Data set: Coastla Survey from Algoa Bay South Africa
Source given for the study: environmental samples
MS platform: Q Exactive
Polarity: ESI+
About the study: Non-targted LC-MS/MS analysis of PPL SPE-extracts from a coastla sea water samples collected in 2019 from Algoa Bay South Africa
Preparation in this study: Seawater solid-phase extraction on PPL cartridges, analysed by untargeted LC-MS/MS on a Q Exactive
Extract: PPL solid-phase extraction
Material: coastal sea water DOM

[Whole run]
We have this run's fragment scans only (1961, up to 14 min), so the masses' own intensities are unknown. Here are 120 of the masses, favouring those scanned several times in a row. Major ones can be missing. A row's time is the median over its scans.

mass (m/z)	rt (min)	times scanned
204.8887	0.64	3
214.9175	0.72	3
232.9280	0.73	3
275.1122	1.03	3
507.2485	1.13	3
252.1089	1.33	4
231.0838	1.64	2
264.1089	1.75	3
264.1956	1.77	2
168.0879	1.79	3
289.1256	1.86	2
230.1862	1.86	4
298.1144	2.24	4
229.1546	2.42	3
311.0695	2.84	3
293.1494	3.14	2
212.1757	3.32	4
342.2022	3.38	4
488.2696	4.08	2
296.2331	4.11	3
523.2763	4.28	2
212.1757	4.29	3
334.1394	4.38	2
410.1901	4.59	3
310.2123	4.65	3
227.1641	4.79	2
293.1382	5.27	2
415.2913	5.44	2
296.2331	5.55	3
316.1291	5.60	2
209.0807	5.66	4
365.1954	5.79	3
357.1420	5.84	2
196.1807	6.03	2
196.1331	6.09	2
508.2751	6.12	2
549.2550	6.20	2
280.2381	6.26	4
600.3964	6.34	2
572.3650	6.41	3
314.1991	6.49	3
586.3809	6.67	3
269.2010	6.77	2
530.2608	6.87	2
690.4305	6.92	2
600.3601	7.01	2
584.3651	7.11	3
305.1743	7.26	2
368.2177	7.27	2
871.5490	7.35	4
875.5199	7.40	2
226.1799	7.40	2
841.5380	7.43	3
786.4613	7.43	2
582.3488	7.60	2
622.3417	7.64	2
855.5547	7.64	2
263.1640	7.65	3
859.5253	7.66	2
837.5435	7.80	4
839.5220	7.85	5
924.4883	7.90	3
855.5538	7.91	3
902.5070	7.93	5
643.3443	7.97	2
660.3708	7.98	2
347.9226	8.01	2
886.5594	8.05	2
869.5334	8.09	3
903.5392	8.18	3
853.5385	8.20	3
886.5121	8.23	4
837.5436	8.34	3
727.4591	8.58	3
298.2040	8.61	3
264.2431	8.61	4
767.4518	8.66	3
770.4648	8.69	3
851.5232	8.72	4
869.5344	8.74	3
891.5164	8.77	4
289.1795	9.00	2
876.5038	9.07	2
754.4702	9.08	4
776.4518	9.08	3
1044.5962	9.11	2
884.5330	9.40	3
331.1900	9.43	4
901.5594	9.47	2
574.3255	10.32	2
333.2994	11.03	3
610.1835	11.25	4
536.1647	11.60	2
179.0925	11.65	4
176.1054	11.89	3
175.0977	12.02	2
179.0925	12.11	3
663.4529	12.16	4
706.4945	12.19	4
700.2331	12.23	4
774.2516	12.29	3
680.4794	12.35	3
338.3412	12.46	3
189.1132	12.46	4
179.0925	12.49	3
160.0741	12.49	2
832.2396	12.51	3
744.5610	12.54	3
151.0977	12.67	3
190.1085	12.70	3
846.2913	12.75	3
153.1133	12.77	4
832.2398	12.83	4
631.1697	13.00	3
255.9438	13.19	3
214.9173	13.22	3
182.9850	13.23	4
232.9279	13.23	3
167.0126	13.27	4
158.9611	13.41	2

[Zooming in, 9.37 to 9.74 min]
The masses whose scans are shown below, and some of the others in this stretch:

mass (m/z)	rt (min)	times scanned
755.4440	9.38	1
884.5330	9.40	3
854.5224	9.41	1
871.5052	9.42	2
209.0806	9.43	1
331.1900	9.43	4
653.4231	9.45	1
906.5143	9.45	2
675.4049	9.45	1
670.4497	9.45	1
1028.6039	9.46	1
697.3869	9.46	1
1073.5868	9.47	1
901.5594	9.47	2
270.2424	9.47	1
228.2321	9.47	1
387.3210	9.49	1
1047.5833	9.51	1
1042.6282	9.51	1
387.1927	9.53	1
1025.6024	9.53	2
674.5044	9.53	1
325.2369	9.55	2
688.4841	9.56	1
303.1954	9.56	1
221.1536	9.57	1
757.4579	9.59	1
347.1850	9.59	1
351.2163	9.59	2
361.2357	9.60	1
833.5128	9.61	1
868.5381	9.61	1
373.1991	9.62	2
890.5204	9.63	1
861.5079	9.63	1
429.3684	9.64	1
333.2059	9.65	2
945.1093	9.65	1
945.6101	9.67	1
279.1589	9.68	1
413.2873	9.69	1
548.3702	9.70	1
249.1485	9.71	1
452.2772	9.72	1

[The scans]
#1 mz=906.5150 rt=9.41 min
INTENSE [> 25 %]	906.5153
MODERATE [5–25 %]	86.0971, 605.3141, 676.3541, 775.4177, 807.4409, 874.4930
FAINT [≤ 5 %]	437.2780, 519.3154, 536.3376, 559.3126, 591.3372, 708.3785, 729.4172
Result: Mass differences fit CH4O to 874.4930. Low-mass fragments fit 86.0971 C5H12N+. Commonly read as 86.0971 (leucine or isoleucine immonium), though other structures fit.

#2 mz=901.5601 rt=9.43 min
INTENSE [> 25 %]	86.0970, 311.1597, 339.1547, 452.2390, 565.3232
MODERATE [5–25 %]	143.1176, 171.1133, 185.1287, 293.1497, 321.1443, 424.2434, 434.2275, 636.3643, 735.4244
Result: Low-mass fragments fit 171.1133 C8H15N2O2+, 86.0970 C5H12N+. Commonly read as 86.0970 (leucine or isoleucine immonium), though other structures fit.

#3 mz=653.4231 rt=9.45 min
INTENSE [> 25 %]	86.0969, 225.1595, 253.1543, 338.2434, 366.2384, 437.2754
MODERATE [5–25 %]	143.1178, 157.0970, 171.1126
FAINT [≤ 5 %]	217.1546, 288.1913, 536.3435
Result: Ion formula probably C32H57N6O8+. Confidence 0.73.
Ranked candidates for C32H56N6O8 [M+H]+: C=C(C)C(=O)NC(CC(C)C)C(=O)NC(C)C(=O)NC(CC(C)C)C(=O)NC(C)C(=O)NC(CC(C)C)C(=O)NC(C)C(=O)OC 14%; none of these 86%
Annotated peaks: 86.0969 C5H12N+; 143.1178 C7H15N2O+; 157.0970 C7H13N2O2+; 171.1126 C8H15N2O2+; 225.1595 C12H21N2O2+; 437.2754 C22H37N4O5+

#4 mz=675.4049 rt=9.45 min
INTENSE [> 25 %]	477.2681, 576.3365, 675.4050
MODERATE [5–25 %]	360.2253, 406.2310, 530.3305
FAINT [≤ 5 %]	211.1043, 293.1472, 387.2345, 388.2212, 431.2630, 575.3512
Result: Ion formula probably C32H56N6NaO8+. This ion alone may not settle the call. Confidence 0.71.
Annotated peaks: 360.2253 C15H30N5O5+; 576.3365 C27H47N5NaO7+; 675.4050 precursor

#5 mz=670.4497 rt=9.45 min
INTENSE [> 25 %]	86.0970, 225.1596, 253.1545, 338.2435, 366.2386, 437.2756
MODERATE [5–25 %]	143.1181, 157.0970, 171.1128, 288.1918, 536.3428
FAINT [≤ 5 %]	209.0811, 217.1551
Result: Ion formula probably C32H60N7O8+. This ion alone may not settle the call. Confidence 0.71.
Annotated peaks: 86.0970 C5H12N+; 143.1181 C7H15N2O+; 157.0970 C7H13N2O2+; 171.1128 C8H15N2O2+; 225.1596 C12H21N2O2+; 253.1545 C13H21N2O3+; 288.1918 C13H26N3O4+; 536.3428 C22H46N7O8+

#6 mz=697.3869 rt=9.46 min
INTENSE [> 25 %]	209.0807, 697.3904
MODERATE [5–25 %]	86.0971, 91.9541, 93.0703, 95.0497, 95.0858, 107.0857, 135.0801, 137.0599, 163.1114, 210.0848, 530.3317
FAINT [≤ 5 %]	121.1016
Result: Low-mass fragments fit 107.0857 C8H11+, 95.0858 C7H11+, 95.0497 C6H7O+, 93.0703 C7H9+, 86.0971 C5H12N+. Commonly read as 86.0971 (leucine or isoleucine immonium), though other structures fit.

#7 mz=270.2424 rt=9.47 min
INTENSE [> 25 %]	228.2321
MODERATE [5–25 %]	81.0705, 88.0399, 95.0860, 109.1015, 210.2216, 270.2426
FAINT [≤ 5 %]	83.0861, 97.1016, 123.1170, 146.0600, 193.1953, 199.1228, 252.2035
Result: The ion is C16H32NO2+. Confidence 0.99.
Ranked candidates for C16H31NO2 [M+H]+: N-(13-oxotetradecyl)acetamide, CC(=O)CCCCCCCCCCCCNC(C)=O 10%; N-acetyltetradecanamide, CCCCCCCCCCCCCC(=O)NC(C)=O 3%; none of these 87%
Annotated peaks: 81.0705 C6H9+; 88.0399 C3H6NO2+; 95.0860 C7H11+; 109.1015 C8H13+; 210.2216 C14H28N+; 228.2321 C14H30NO+; 270.2426 precursor

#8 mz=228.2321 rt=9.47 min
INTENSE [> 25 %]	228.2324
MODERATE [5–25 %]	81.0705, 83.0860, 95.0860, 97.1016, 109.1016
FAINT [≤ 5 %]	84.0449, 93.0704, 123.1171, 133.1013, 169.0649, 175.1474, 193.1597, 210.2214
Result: The ion is C14H30NO+. Confidence 1.00.
Annotated peaks: 81.0705 C6H9+; 83.0860 C6H11+; 93.0704 C7H9+; 95.0860 C7H11+; 97.1016 C7H13+; 109.1016 C8H13+; 123.1171 C9H15+; 210.2214 C14H28N+; 228.2324 precursor

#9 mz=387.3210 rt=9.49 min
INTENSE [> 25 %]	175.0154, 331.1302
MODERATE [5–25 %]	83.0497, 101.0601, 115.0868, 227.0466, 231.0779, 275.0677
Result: The ion is C21H43N2O4+. Much of the strong signal is not assigned to this ion.

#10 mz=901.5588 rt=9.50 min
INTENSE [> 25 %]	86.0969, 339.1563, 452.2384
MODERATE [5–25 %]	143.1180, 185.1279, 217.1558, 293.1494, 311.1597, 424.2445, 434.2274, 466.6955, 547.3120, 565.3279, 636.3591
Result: Low-mass fragments fit 143.1180 C7H15N2O+, 86.0969 C5H12N+. Commonly read as 86.0969 (leucine or isoleucine immonium), though other structures fit.

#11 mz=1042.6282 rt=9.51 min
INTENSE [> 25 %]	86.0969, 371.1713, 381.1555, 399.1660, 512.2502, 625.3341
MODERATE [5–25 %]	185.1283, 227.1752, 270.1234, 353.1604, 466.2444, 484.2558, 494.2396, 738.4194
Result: Low-mass fragments fit 86.0969 C5H12N+. Commonly read as 86.0969 (leucine or isoleucine immonium), though other structures fit.

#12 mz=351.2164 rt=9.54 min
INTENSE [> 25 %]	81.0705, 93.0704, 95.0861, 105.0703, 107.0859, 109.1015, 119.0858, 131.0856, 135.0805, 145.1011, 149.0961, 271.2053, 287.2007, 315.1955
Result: Ion C20H31O5+, likely [M+H]+ of C20H30O5; structure open. Confidence 0.83.
Annotated peaks: 81.0705 C6H9+; 93.0704 C7H9+; 95.0861 C7H11+; 105.0703 C8H9+; 107.0859 C8H11+; 109.1015 C8H13+; 119.0858 C9H11+; 131.0856 C10H11+; 135.0805 C9H11O+; 145.1011 C11H13+; 149.0961 C10H13O+; 271.2053 C19H27O+; 287.2007 C19H27O2+; 315.1955 C20H27O3+

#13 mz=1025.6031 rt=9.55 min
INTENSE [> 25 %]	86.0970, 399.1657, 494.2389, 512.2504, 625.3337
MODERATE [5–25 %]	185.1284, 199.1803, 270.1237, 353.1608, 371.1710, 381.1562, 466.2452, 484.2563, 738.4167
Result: Low-mass fragments fit 86.0970 C5H12N+. Commonly read as 86.0970 (leucine or isoleucine immonium), though other structures fit.

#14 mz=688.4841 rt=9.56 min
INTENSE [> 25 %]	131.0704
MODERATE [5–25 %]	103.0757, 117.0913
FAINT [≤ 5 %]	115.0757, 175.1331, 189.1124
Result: Ion C33H70NO13+, likely [M+NH4]+ of C33H66O13; structure open. Confidence 0.98.
Ranked candidates for C33H66O13 [M+NH4]+: CC(O)COC(C)COC(C)COC(C)COC(C)COC(C)COC(C)COC(C)COC(C)COC(C)COC(C)C(=O)O (in silico) 12%; CC(O)COC(C)COC(C)COC(C)COC(C)COC(C)COC(C)COC(C)COC(C)COC(C)COCCC(=O)O 6%; none of these 82%
Annotated peaks: 103.0757 C5H11O2+; 117.0913 C6H13O2+; 131.0704 C6H11O3+; 175.1331 C9H19O3+

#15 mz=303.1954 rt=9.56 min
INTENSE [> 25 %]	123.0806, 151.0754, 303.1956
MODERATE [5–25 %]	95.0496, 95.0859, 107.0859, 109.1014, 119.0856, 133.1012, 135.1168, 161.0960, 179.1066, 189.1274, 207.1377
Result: The ion is C19H27O3+. Confidence 1.00.
Annotated peaks: 95.0496 C6H7O+; 95.0859 C7H11+; 107.0859 C8H11+; 109.1014 C8H13+; 119.0856 C9H11+; 123.0806 C8H11O+; 133.1012 C10H13+; 135.1168 C10H15+; 151.0754 C9H11O2+; 161.0960 C11H13O+; 179.1066 C11H15O2+; 189.1274 C13H17O+; 207.1377 C13H19O2+; 303.1956 precursor

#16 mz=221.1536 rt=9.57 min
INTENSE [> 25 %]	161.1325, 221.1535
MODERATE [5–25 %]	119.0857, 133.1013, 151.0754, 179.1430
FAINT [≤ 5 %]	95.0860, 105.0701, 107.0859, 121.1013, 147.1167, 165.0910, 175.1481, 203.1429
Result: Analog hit: Dihydrojasmonic Acid | CCCCCC1C(=O)CCC1CC(=O)O | [M+H-H2O]+ | delta +26.0157 | +C2H2. That gives C14H21O2+. Most simply C2H2 more (two carbons and a double bond), position undetermined. Treat the relationship as a lead only.
Annotated peaks: 95.0860 C7H11+; 105.0701 C8H9+; 107.0859 C8H11+; 119.0857 C9H11+; 121.1013 C9H13+; 133.1013 C10H13+; 147.1167 C11H15+; 151.0754 C9H11O2+; 161.1325 C12H17+; 165.0910 C10H13O2+; 175.1481 C13H19+; 179.1430 C12H19O+; 203.1429 C14H19O+; 221.1535 precursor

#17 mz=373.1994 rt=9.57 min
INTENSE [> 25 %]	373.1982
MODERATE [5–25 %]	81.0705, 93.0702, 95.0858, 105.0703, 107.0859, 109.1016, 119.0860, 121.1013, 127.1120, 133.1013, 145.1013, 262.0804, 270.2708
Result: Elutes with scan 12, and together they fit one molecule, C20H30O5, as [M+H]+ there and [M+Na]+ here. That would make the ion C20H30NaO5+.
Annotated peaks: 81.0705 C6H9+; 93.0702 C7H9+; 95.0858 C7H11+; 105.0703 C8H9+; 107.0859 C8H11+; 109.1016 C8H13+; 119.0860 C9H11+; 121.1013 C9H13+; 127.1120 C8H15O+; 133.1013 C10H13+; 145.1013 C11H13+; 373.1982 precursor

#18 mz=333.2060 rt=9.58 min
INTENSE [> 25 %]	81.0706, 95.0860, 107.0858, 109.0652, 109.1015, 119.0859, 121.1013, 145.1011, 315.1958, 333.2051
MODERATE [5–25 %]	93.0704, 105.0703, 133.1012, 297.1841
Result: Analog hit: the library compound | CC1CCC2(CO)C(C(=O)O)=CCCC2C1(C)CCC(CO)CCO | [M+H-2H2O]+ | delta +13.9793 | +O -H2. Ion formula C20H29O4+. Reads as CH2 oxidized to a carbonyl. The scaffold is a hypothesis.
Annotated peaks: 81.0706 C6H9+; 93.0704 C7H9+; 95.0860 C7H11+; 105.0703 C8H9+; 107.0858 C8H11+; 109.0652 C7H9O+; 109.1015 C8H13+; 119.0859 C9H11+; 121.1013 C9H13+; 133.1012 C10H13+; 145.1011 C11H13+; 315.1958 C20H27O3+; 333.2051 precursor

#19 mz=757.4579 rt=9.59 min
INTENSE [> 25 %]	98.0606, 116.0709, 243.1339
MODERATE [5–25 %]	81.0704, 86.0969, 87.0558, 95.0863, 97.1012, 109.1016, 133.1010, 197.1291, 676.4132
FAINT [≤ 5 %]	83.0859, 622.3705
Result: Low-mass fragments fit 133.1010 C10H13+, 116.0709 C5H10NO2+, 109.1016 C8H13+, 98.0606 C5H8NO+, 97.1012 C7H13+, 95.0863 C7H11+, 87.0558 C3H7N2O+, 86.0969 C5H12N+, 81.0704 C6H9+.

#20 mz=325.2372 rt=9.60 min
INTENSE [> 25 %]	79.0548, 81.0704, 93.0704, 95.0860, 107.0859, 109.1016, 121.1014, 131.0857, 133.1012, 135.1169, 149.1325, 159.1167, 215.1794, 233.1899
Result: Likely the lipid MG 16:3 (C19H32O4, [M+H]+). Confidence 0.88.
Annotated peaks: 79.0548 C6H7+; 81.0704 C6H9+; 93.0704 C7H9+; 95.0860 C7H11+; 107.0859 C8H11+; 109.1016 C8H13+; 121.1014 C9H13+; 131.0857 C10H11+; 133.1012 C10H13+; 135.1169 C10H15+; 149.1325 C11H17+; 159.1167 C12H15+; 215.1794 C16H23+; 233.1899 C16H25O+

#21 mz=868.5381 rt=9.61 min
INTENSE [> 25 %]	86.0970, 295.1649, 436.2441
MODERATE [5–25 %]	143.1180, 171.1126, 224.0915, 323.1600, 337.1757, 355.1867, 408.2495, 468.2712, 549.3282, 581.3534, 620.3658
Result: Low-mass fragments fit 143.1180 C7H15N2O+, 86.0970 C5H12N+. Commonly read as 86.0970 (leucine or isoleucine immonium), though other structures fit.

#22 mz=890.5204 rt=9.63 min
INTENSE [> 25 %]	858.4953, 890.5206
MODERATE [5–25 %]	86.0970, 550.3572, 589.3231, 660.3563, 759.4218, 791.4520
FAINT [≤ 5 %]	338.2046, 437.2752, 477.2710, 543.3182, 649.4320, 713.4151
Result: Mass differences fit CH4O to 858.4953. Low-mass fragments fit 86.0970 C5H12N+.

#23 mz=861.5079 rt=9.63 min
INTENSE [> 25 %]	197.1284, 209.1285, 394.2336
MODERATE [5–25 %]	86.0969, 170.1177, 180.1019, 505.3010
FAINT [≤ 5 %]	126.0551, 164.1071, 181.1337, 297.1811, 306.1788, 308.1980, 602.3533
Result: Low-mass fragments fit 170.1177 C9H16NO2+, 86.0969 C5H12N+.

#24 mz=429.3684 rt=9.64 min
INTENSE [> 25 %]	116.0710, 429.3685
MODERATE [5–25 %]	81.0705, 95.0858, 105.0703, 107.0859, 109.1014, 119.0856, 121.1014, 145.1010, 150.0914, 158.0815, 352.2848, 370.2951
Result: The ion is C24H49N2O4+. Confidence 0.95.
Annotated peaks: 81.0705 C6H9+; 95.0858 C7H11+; 105.0703 C8H9+; 107.0859 C8H11+; 109.1014 C8H13+; 116.0710 C5H10NO2+; 119.0856 C9H11+; 121.1014 C9H13+; 145.1010 C11H13+; 150.0914 C9H12NO+; 158.0815 C7H12NO3+; 352.2848 C21H38NO3+; 370.2951 C21H40NO4+; 429.3685 precursor

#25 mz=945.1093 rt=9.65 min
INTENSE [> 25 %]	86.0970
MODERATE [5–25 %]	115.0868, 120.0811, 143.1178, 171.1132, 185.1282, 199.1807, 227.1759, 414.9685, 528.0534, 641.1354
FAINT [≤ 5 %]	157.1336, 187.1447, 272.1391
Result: Low-mass fragments fit 171.1132 C8H15N2O2+, 143.1178 C7H15N2O+, 120.0811 C8H10N+, 115.0868 C5H11N2O+, 86.0970 C5H12N+. Commonly read as 86.0970 (leucine or isoleucine immonium), though other structures fit.

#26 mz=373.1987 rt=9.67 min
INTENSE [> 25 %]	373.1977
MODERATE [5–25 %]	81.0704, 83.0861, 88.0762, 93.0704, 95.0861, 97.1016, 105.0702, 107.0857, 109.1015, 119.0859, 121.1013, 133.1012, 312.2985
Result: Appears at about the same time as scan 12, and the two masses fit one molecule, C20H30O5, as [M+H]+ there and [M+Na]+ here. So this ion is probably C20H30NaO5+.
Annotated peaks: 81.0704 C6H9+; 83.0861 C6H11+; 93.0704 C7H9+; 95.0861 C7H11+; 97.1016 C7H13+; 105.0702 C8H9+; 107.0857 C8H11+; 109.1015 C8H13+; 119.0859 C9H11+; 121.1013 C9H13+; 133.1012 C10H13+; 373.1977 precursor

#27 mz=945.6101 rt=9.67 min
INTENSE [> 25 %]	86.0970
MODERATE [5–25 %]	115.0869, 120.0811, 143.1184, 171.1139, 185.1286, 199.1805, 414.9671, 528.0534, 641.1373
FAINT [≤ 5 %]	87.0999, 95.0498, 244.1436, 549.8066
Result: Low-mass fragments fit 143.1184 C7H15N2O+, 120.0811 C8H10N+, 115.0869 C5H11N2O+, 86.0970 C5H12N+. Commonly read as 120.0811 (phenylalanine immonium), 86.0970 (leucine or isoleucine immonium), though other structures fit.

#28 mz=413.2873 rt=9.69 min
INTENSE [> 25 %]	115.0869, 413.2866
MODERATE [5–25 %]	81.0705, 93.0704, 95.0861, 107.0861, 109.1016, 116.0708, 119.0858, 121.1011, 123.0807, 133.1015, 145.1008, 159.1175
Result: Low-mass fragments fit 159.1175 C12H15+, 133.1015 C10H13+, 123.0807 C8H11O+, 121.1011 C9H13+, 119.0858 C9H11+, 116.0708 C5H10NO2+, 115.0869 C5H11N2O+, 109.1016 C8H13+, 107.0861 C8H11+, 95.0861 C7H11+, 93.0704 C7H9+, 81.0705 C6H9+. Candidate ion formulas, none certain: C19H37N6O4+ 0.11.

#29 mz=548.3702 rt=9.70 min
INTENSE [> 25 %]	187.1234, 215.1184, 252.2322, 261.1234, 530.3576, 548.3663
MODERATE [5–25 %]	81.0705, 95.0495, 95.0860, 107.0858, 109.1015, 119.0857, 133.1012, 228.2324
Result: Low-mass fragments fit 133.1012 C10H13+, 119.0857 C9H11+, 109.1015 C8H13+, 107.0858 C8H11+, 95.0860 C7H11+, 95.0495 C6H7O+, 81.0705 C6H9+. Candidate ion formulas, none certain: C30H50N3O6+ 0.33.

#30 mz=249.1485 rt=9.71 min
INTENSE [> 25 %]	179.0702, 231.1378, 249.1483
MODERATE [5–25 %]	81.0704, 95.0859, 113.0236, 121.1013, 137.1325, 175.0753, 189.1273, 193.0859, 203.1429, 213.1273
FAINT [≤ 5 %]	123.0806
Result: Ion C15H21O3+, likely [M+H]+ of C15H20O3; structure open. Confidence 0.77.
Annotated peaks: 81.0704 C6H9+; 95.0859 C7H11+; 113.0236 C5H5O3+; 121.1013 C9H13+; 123.0806 C8H11O+; 137.1325 C10H17+; 175.0753 C11H11O2+; 179.0702 C10H11O3+; 189.1273 C13H17O+; 193.0859 C11H13O3+; 203.1429 C14H19O+; 213.1273 C15H17O+; 231.1378 C15H19O2+; 249.1483 precursor

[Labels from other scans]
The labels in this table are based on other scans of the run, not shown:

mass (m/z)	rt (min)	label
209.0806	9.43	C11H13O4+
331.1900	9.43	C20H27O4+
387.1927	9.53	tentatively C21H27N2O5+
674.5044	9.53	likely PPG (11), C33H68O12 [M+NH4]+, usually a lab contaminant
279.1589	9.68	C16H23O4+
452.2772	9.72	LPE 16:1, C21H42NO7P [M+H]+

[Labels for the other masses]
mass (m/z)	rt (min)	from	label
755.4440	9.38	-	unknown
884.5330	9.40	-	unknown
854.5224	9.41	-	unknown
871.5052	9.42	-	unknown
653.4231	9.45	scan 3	tentatively C32H57N6O8+
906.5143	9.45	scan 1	unknown
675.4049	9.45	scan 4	tentatively C32H56N6NaO8+
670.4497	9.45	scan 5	tentatively C32H60N7O8+
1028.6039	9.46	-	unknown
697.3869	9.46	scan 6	unknown
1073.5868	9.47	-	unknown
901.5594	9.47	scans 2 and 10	unknown
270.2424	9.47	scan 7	C16H32NO2+
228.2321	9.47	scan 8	C14H30NO+
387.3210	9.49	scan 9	probably C21H43N2O4+ (the spectrum may be mixed)
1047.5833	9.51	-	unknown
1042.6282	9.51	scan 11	unknown
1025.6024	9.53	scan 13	unknown
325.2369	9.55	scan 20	likely MG 16:3, C19H32O4 [M+H]+
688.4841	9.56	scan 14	probably C33H66O13 [M+NH4]+
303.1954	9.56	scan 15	C19H27O3+
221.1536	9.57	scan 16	C14H21O2+
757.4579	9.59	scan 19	unknown
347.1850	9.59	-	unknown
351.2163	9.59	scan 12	probably C20H30O5 [M+H]+
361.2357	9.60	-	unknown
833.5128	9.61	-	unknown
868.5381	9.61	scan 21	unknown
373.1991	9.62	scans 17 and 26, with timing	probably [M+Na]+ of the molecule that gives 351.2163 (C20H30O5)
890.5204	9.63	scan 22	unknown
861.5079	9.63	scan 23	unknown
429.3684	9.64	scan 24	C24H49N2O4+
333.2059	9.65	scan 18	C20H29O4+
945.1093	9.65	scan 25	unknown
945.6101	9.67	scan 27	unknown
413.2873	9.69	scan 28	unknown
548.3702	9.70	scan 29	unknown
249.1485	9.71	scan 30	probably C15H20O3 [M+H]+

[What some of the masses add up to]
- At 9.59 min, 2 masses probably come from one molecule, C20H30O5: 351.2163 [M+H]+ and 373.1991 [M+Na]+.